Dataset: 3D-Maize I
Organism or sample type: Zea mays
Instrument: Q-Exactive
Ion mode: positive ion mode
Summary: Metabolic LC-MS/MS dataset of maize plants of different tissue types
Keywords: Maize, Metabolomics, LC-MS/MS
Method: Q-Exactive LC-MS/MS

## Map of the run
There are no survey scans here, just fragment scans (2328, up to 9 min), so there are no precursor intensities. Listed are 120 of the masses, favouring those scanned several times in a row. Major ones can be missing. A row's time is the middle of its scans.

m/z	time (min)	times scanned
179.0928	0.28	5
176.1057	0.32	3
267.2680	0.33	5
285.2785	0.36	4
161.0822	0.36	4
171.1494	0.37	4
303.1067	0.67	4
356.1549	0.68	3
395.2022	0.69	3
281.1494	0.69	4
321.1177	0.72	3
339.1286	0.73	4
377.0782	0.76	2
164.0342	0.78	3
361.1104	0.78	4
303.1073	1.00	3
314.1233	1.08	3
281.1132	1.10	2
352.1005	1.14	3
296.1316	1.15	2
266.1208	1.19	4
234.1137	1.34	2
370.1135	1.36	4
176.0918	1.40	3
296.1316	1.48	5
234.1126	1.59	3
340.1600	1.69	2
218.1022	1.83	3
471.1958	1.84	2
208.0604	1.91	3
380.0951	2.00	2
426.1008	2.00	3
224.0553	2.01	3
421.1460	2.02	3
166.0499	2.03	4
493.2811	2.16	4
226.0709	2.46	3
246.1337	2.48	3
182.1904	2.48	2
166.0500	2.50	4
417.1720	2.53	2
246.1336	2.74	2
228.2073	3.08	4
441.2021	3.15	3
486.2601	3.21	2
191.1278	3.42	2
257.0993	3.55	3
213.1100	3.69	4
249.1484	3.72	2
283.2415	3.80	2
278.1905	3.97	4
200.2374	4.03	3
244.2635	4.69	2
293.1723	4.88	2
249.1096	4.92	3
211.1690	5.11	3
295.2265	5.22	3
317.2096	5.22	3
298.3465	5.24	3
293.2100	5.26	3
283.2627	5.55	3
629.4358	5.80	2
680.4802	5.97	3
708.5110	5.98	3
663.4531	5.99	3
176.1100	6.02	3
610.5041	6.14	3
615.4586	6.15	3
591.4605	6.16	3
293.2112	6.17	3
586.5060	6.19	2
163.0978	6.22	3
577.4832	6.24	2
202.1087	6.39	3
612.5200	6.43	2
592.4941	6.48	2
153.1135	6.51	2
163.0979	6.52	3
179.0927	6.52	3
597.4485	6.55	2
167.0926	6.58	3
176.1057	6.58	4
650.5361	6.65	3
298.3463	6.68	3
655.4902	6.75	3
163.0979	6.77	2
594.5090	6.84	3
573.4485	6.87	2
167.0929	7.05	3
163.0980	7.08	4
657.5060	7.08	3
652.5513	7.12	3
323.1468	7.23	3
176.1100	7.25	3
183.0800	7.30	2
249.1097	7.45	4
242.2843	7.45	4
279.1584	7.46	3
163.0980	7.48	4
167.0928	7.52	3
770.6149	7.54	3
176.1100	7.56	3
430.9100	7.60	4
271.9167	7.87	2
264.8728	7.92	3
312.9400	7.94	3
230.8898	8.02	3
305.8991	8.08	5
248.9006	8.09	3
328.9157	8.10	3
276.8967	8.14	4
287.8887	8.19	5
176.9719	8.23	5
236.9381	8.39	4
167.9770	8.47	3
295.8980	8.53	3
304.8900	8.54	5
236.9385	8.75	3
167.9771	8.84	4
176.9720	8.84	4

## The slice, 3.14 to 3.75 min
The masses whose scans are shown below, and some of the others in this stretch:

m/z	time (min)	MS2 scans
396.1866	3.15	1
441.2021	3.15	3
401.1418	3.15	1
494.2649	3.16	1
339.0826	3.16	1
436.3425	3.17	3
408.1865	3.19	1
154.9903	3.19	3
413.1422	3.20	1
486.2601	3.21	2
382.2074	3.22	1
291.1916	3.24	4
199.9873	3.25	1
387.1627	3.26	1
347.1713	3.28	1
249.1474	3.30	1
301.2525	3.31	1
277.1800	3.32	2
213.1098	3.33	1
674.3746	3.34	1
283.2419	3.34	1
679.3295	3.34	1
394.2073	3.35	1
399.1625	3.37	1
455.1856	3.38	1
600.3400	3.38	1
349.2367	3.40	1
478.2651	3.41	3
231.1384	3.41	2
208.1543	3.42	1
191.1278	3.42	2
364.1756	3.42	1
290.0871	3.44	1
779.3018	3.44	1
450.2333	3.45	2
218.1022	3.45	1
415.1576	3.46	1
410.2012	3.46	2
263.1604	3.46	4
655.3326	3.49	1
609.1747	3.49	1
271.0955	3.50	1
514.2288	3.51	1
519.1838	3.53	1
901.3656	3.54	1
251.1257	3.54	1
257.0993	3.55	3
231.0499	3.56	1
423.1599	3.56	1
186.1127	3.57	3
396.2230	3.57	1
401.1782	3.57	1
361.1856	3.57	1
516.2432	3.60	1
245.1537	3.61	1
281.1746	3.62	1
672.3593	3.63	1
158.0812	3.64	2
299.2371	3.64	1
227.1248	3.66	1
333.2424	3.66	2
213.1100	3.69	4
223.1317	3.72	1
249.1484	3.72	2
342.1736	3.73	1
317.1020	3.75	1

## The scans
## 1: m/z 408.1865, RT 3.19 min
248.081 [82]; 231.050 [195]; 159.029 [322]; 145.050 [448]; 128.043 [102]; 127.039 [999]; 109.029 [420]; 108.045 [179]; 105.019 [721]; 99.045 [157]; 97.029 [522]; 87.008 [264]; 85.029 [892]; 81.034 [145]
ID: Ion C17H30NO10+, likely [M+NH4]+ of C17H26O10; structure open.
Assigned peaks: 81.034 C5H5O+ | 85.029 C4H5O2+ | 87.008 C3H3O3+ | 97.029 C5H5O2+ | 99.045 C5H7O2+ | 105.019 C3H5O4+ | 109.029 C6H5O2+ | 127.039 C6H7O3+ | 145.050 C6H9O4+ | 159.029 C6H7O5+ | 231.050 C9H11O7+

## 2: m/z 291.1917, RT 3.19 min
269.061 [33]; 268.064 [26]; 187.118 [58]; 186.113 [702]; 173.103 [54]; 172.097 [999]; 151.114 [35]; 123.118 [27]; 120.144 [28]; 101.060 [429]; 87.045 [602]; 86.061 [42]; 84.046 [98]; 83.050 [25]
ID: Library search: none. Formula candidates: C13H27N2O5+ 0.69. Top candidate: [M+H]+ of C13H26N2O5. If C13H27N2O5+: peaks explained: 186.113 C9H16NO3+, 172.097 C8H14NO3+, 101.060 C5H9O2+, 87.045 C4H7O2+, 84.046 C4H6NO+.

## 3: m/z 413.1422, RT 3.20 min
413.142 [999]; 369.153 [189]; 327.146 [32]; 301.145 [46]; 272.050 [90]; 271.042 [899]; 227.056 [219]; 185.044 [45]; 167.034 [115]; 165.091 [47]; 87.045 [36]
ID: Appears at about the same time as scan 1, and together they fit one molecule, C17H26O10, as [M+NH4]+ there and [M+Na]+ here. That would make the ion C17H26NaO10+.
Assigned peaks: 165.091 C10H13O2+ | 167.034 C8H7O4+ | 227.056 C10H11O6+ | 271.042 C9H12NaO8+ | 369.153 C16H26NaO8+ (loss of CO2) | 413.142 C17H26NaO10+ precursor

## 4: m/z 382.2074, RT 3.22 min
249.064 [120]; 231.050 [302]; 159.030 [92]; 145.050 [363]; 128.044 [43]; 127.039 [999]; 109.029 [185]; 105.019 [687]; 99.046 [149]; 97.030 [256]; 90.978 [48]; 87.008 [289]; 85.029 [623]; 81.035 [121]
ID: Ion C16H32NO9+, likely [M+NH4]+ of C16H28O9; structure open. Likely class: Fatty Acyls.
Assigned peaks: 85.029 C4H5O2+ | 87.008 C3H3O3+ | 105.019 C3H5O4+ | 109.029 C6H5O2+ | 127.039 C6H7O3+ | 145.050 C6H9O4+

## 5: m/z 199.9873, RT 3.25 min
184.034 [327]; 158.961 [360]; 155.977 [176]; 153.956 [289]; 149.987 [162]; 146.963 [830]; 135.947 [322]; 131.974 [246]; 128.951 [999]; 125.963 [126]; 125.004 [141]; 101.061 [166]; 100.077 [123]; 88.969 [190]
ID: Likely inorganic or metal-containing ion.

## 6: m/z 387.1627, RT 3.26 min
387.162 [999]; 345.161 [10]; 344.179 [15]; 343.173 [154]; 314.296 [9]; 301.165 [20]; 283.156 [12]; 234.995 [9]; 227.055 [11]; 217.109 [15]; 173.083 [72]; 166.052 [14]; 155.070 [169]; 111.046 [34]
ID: Comes out with scan 4, and together they fit one molecule, C16H28O9, as [M+NH4]+ there and [M+Na]+ here. The ion is then C16H28NaO9+.
Assigned peaks: 155.070 C8H11O3+ | 283.156 C15H23O5+ | 301.165 C15H25O6+ (loss of CH3NaO3) | 343.173 C15H28NaO7+ (loss of CO2) | 387.162 C16H28NaO9+ precursor

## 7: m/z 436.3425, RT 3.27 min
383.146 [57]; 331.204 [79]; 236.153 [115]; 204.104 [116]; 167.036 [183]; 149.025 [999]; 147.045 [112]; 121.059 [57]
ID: Best ion formula, uncertain: C26H46NO4+.

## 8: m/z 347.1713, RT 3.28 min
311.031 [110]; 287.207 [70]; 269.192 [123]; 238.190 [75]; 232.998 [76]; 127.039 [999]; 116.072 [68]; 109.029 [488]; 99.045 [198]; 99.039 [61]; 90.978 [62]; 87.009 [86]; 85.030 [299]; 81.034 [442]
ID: Elutes with scan 4, and together they fit one molecule, C16H28O9, as [M+NH4]+ there and [M+H-H2O]+ here. Going by this scan only: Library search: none. Formula candidates: C17H23N4O4+ 0.09. By mass alone: 127.039 C6H7O3+, 109.029 C6H5O2+, 81.034 C5H5O+.

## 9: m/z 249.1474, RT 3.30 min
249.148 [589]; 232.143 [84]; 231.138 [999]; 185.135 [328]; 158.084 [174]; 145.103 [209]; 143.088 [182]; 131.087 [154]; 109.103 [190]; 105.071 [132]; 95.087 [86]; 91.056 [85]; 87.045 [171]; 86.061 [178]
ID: Best ion formula, uncertain: C15H21O3+. This scan alone may not settle the call.

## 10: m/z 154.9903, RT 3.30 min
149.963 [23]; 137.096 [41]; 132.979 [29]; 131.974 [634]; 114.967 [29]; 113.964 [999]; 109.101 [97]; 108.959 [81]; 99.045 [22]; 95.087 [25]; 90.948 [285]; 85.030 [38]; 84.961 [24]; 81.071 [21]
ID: Likely iron adduct ion: FeC4H7N2O+.

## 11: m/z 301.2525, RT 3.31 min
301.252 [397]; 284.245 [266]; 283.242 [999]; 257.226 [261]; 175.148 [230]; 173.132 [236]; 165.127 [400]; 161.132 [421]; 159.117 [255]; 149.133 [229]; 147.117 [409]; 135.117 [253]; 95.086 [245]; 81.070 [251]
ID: Ion formula C21H33O+; adduct and structure open.
Assigned peaks: 81.070 C6H9+ | 95.086 C7H11+ | 135.117 C10H15+ | 147.117 C11H15+ | 149.133 C11H17+ | 159.117 C12H15+ | 161.132 C12H17+ | 165.127 C11H17O+ | 173.132 C13H17+ | 175.148 C13H19+ | 257.226 C19H29+ (loss of C2H4O) | 283.242 C21H31+ (loss of H2O) | 301.252 C21H33O+ precursor

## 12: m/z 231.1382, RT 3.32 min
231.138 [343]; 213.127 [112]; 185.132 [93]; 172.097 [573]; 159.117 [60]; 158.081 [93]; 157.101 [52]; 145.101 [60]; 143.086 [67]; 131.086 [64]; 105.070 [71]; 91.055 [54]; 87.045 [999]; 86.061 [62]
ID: Ion formula C15H19O2+; adduct and structure open.
Possible structures (probability): Dehydrocostus lactone, C=C1C(=O)OC2C1CCC(=C)C1CCC(=C)C12 as [M+H]+: 0.08 | Atractylenolide III, C=C1CCCC2(C)CC3(O)OC(=O)C(C)=C3CC12 as [M+H-H2O]+: 0.04 | C=C1C(=O)OC2C1CCC1(C)C3CC3C(=C)C21 as [M+H]+: 0.03 | none of these: 0.85
Assigned peaks: 87.045 C4H7O2+ | 91.055 C7H7+ | 105.070 C8H9+ | 131.086 C10H11+ | 143.086 C11H11+ (loss of C4H8O2) | 145.101 C11H13+ (loss of C4H6O2) | 157.101 C12H13+ (loss of C3H6O2) | 159.117 C12H15+ (loss of C3H4O2) | 185.132 C14H17+ (loss of CH2O2) | 213.127 C15H17O+ (loss of H2O) | 231.138 C15H19O2+ precursor

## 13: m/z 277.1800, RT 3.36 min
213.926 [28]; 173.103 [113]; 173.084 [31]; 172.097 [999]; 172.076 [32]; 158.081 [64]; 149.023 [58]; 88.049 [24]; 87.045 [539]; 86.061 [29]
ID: Best ion formula, uncertain: C17H25O3+. This ion alone may not settle the call. Some main peaks are unassigned, so the spectrum may be mixed.

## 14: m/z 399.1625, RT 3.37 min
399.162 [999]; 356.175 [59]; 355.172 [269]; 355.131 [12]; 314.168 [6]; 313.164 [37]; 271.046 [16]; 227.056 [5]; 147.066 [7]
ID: Best ion formula, uncertain: C17H28NaO9+.
Assigned peaks: 313.164 C14H26NaO6+ (loss of C3H2O3) | 355.172 C16H28NaO7+ (loss of CO2) | 399.162 C17H28NaO9+ precursor

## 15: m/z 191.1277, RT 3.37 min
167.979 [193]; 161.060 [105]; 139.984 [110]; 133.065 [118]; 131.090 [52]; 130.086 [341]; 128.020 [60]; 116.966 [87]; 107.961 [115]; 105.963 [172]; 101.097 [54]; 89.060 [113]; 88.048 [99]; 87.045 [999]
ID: Ion C9H19O4+, likely [M+H]+ of C9H18O4; structure open.

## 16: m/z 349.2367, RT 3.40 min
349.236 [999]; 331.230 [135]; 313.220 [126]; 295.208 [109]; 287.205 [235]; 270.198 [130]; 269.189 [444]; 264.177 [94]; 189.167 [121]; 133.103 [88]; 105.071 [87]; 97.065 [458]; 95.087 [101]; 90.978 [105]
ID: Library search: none. No formula scored well. By mass alone: 105.071 C8H9+, 97.065 C6H9O+.

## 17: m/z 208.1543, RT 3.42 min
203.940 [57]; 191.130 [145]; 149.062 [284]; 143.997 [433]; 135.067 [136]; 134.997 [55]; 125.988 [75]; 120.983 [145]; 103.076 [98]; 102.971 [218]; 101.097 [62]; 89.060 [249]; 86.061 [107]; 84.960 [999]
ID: Comes out with scan 15, and together they fit one molecule, C9H18O4, as [M+H]+ there and [M+NH4]+ here. The ion is then C9H22NO4+.

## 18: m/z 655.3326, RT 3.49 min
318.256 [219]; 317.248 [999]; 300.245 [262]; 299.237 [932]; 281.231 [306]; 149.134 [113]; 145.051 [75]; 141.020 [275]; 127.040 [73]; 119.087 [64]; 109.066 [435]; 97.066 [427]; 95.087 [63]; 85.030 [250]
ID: Best ion formula, uncertain: C33H51O13+. This ion alone may not settle the call.
Assigned peaks: 95.087 C7H11+ | 127.040 C6H7O3+ | 145.051 C6H9O4+ | 299.237 C21H31O+ | 300.245 C21H32O+• | 317.248 C21H33O2+ | 318.256 C21H34O2+•

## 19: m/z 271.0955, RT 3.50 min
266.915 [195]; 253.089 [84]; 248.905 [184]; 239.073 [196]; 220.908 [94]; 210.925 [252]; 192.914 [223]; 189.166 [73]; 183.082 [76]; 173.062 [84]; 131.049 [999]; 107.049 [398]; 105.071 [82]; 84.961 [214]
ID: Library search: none. No formula scored well. By mass alone: 107.049 C7H7O+.

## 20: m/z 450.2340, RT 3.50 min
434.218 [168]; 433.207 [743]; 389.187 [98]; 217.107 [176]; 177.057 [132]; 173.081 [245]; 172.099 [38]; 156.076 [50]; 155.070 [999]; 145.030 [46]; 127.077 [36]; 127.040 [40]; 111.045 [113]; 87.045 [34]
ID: Tentatively 1,4,7,14,17,20-hexaoxacyclohexacosane-8,13,21,26-tetrone, O=C1CCCCC(=O)OCCOCCOC(=O)CCCCC(=O)OCCOCCO1 (C20H32O10, [M+NH4]+). Likely class: Carboxylic acids and derivatives. This scan alone may not settle the call.
Possible structures for C20H32O10 [M+NH4]+ (probability): 1,4,7,14,17,20-hexaoxacyclohexacosane-8,13,21,26-tetrone, O=C1CCCCC(=O)OCCOCCOC(=O)CCCCC(=O)OCCOCCO1: 0.67 | none of these: 0.33
Assigned peaks: 155.070 C8H11O3+ | 173.081 C8H13O4+ | 217.107 C10H17O5+ | 433.207 C20H33O10+ (loss of NH3)

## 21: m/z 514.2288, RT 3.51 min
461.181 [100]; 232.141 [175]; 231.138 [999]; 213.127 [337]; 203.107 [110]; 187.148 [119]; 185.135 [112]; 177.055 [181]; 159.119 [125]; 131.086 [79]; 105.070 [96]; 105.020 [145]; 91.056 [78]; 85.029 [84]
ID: Ion C24H36NO11+, likely [M+NH4]+ of C24H32O11; structure open.
Assigned peaks: 85.029 C4H5O2+ | 105.070 C8H9+ | 131.086 C10H11+ | 177.055 C10H9O3+ | 187.148 C14H19+ | 203.107 C13H15O2+ | 213.127 C15H17O+ | 231.138 C15H19O2+ | 461.181 C24H29O9+ (loss of 2 H2O + NH3)

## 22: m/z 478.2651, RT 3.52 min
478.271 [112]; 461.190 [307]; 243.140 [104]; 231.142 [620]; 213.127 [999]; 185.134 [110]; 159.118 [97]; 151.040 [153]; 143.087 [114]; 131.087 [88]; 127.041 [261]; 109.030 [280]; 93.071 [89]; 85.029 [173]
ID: Ion formula C22H40NO10+; adduct and structure open. This scan alone may not settle the call.

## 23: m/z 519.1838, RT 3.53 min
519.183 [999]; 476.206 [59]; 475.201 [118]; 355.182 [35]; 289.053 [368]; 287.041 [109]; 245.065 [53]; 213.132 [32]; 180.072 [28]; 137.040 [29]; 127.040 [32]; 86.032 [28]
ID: Elutes with scan 21, and the two masses fit one molecule, C24H32O11, as [M+NH4]+ there and [M+Na]+ here. The ion is then C24H32NaO11+.
Assigned peaks: 127.040 C6H7O3+ | 287.041 C11H11O9+ | 289.053 C9H14NaO9+ | 519.183 C24H32NaO11+ precursor

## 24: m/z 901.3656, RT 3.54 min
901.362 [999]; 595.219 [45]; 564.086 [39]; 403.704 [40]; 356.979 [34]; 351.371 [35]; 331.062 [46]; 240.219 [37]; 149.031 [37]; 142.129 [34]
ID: Best ion formula, uncertain: C48H54N4NaO12+. This ion alone may not settle the call.

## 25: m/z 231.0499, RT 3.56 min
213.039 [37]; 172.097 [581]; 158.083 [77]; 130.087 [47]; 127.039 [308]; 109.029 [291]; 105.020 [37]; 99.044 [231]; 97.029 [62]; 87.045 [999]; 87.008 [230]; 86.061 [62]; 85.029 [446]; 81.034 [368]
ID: Best ion formula, uncertain: C9H11O7+.
Assigned peaks: 81.034 C5H5O+ | 85.029 C4H5O2+ | 87.008 C3H3O3+ | 87.045 C4H7O2+ | 97.029 C5H5O2+ | 99.044 C5H7O2+ | 109.029 C6H5O2+ | 127.039 C6H7O3+

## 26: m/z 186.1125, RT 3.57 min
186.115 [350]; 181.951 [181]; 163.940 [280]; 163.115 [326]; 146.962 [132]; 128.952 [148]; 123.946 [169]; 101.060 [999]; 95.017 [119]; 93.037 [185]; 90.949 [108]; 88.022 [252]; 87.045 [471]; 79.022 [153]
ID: Best ion formula, uncertain: C9H16NO3+. Some main peaks are unassigned, so the spectrum may be mixed.

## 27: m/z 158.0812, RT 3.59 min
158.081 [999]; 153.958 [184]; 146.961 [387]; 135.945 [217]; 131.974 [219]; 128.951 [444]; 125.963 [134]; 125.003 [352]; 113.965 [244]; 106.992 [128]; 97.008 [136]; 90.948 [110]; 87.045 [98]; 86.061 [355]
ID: Ion formula C7H12NO3+; adduct and structure open. This ion alone may not settle the call. Some main peaks are unassigned, so the spectrum may be mixed.

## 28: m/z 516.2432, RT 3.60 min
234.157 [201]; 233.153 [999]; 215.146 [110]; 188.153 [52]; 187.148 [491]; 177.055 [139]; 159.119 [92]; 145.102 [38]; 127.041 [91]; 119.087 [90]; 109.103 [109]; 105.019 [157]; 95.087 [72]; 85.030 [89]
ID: Ion C24H38NO11+, likely [M+NH4]+ of C24H34O11; structure open. This scan alone may not settle the call.
Assigned peaks: 105.019 C3H5O4+ | 177.055 C10H9O3+ | 187.148 C14H19+ | 233.153 C15H21O2+

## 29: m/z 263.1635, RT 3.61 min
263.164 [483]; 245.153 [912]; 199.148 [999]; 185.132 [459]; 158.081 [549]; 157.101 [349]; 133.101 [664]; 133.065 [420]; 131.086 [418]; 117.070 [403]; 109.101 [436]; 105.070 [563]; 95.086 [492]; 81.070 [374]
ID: Putatively 12,15-dihydroxy-7-methyl-8-oxabicyclo[11.3.0]hexadeca-2,10-dien-9-one (C16H24O4, [M+H-H2O]+): CC1CCCC=CC2CC(O)CC2C(O)C=CC(=O)O1. Compound class: Phenylpropanoids and polyketides / Macrolides and analogues.
Assigned peaks: 81.070 C6H9+ | 95.086 C7H11+ | 105.070 C8H9+ | 109.101 C8H13+ | 117.070 C9H9+ | 131.086 C10H11+ | 133.065 C9H9O+ | 133.101 C10H13+ | 157.101 C12H13+ | 185.132 C14H17+ (loss of C2H6O3) | 199.148 C15H19+ (loss of CH2O2 + H2O) | 245.153 C16H21O2+ (loss of H2O) | 263.164 C16H23O3+ precursor

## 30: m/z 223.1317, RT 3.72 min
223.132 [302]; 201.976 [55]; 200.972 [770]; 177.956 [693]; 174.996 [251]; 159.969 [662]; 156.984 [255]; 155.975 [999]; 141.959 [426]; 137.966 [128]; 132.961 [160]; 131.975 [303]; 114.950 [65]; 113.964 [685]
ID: Likely inorganic or metal-containing ion.

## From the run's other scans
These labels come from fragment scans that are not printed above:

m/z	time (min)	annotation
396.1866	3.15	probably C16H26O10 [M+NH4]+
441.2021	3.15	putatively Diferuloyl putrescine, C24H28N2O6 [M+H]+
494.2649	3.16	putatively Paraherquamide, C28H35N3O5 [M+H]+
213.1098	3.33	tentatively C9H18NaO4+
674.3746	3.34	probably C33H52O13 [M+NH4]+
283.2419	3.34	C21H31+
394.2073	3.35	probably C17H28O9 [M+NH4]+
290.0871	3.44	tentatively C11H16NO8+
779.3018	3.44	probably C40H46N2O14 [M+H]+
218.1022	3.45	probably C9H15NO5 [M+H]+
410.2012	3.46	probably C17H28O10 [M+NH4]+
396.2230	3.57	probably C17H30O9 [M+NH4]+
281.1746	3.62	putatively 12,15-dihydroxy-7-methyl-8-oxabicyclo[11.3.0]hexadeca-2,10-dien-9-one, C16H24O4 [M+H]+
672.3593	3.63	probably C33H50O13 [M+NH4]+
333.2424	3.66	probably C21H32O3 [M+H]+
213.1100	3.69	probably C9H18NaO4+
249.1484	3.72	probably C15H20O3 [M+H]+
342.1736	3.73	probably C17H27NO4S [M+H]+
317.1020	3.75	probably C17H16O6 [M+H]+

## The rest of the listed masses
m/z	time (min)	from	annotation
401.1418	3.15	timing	probably [M+Na]+ of the molecule that gives 396.1866 (C16H26O10)
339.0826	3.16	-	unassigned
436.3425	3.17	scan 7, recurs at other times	tentatively C26H46NO4+ (perhaps background, or a peak's tail)
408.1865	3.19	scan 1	probably C17H26O10 [M+NH4]+
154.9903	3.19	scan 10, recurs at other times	probably an iron adduct ion (perhaps background, or a peak's tail)
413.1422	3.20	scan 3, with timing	probably [M+Na]+ of the molecule that gives 408.1865 (C17H26O10)
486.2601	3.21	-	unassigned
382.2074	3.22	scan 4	probably C16H28O9 [M+NH4]+
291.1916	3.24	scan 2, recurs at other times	unassigned (perhaps background, or a peak's tail)
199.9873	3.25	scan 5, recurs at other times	probably an inorganic or metal-containing ion (perhaps background, or a peak's tail)
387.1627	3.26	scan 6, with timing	probably [M+Na]+ of the molecule that gives 382.2074 (C16H28O9)
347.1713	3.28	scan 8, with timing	probably [M+H-H2O]+ of the molecule that gives 382.2074 (C16H28O9)
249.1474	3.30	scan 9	tentatively C15H21O3+
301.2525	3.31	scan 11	C21H33O+
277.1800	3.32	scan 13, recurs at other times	tentatively C17H25O3+ (the spectrum may be mixed) (perhaps background, or a peak's tail)
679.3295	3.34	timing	probably [M+Na]+ of the molecule that gives 674.3746 (C33H52O13)
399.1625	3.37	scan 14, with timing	probably [M+Na]+ of the molecule that gives 394.2073 (C17H28O9)
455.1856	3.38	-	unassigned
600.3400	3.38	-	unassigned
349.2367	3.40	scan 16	unassigned
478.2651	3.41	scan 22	probably C22H40NO10+
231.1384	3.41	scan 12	C15H19O2+
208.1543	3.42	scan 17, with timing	probably [M+NH4]+ of the molecule that gives 191.1278 (C9H18O4)
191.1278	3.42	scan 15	probably C9H18O4 [M+H]+
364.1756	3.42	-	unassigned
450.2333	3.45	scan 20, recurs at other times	tentatively 1,4,7,14,17,20-hexaoxacyclohexacosane-8,13,21,26-tetrone, C20H32O10 [M+NH4]+, usually a lab contaminant (perhaps background, or a peak's tail)
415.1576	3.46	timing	probably [M+Na]+ of the molecule that gives 410.2012 (C17H28O10)
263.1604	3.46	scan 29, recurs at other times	putatively 12,15-dihydroxy-7-methyl-8-oxabicyclo[11.3.0]hexadeca-2,10-dien-9-one, C16H24O4 [M+H-H2O]+ (perhaps background, or a peak's tail)
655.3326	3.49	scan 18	tentatively C33H51O13+
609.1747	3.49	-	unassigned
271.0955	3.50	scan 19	unassigned
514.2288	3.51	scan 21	probably C24H32O11 [M+NH4]+
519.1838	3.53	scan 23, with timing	probably [M+Na]+ of the molecule that gives 514.2288 (C24H32O11)
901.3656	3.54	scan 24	tentatively C48H54N4NaO12+
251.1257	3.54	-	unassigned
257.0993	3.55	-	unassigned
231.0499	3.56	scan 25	tentatively C9H11O7+
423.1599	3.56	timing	probably [M+2Na-H]+ of the molecule that gives 396.2230 (C17H30O9)
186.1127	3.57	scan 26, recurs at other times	tentatively C9H16NO3+ (the spectrum may be mixed) (perhaps background, or a peak's tail)
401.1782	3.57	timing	probably [M+Na]+ of the molecule that gives 396.2230 (C17H30O9)
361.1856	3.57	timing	probably [M+H-H2O]+ of the molecule that gives 396.2230 (C17H30O9)
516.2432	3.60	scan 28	probably C24H34O11 [M+NH4]+
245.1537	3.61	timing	probably [M+H-2H2O]+ of the molecule that gives 281.1746 (C16H24O4)
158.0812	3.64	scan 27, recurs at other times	probably C7H12NO3+ (the spectrum may be mixed) (perhaps background, or a peak's tail)
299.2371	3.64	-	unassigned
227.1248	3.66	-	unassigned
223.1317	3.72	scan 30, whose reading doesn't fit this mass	unassigned

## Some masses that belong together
- At 3.15 min, 2 masses probably come from one molecule, C16H26O10: 396.1866 [M+NH4]+ and 401.1418 [M+Na]+.
- At 3.19 min, 2 masses probably come from one molecule, C17H26O10: 408.1865 [M+NH4]+ and 413.1422 [M+Na]+.
- At 3.22 min, 3 masses probably come from one molecule, C16H28O9: 382.2074 [M+NH4]+, 387.1627 [M+Na]+ and 347.1713 [M+H-H2O]+.
- At 3.34 min, 2 masses probably come from one molecule, C33H52O13: 674.3746 [M+NH4]+ and 679.3295 [M+Na]+.
- At 3.35 min, 2 masses probably come from one molecule, C17H28O9: 394.2073 [M+NH4]+ and 399.1625 [M+Na]+.
- At 3.42 min, 2 masses probably come from one molecule, C9H18O4: 191.1278 [M+H]+ and 208.1543 [M+NH4]+.
- At 3.46 min, 2 masses probably come from one molecule, C17H28O10: 410.2012 [M+NH4]+ and 415.1576 [M+Na]+.
- At 3.51 min, 2 masses probably come from one molecule, C24H32O11: 514.2288 [M+NH4]+ and 519.1838 [M+Na]+.
- At 3.57 min, 4 masses probably come from one molecule, C17H30O9: 396.2230 [M+NH4]+, 401.1782 [M+Na]+, 361.1856 [M+H-H2O]+ and 423.1599 [M+2Na-H]+.
- At 3.62 min, 2 masses probably come from one molecule, putatively 12,15-dihydroxy-7-methyl-8-oxabicyclo[11.3.0]hexadeca-2,10-dien-9-one (C16H24O4): 281.1746 [M+H]+ and 245.1537 [M+H-2H2O]+.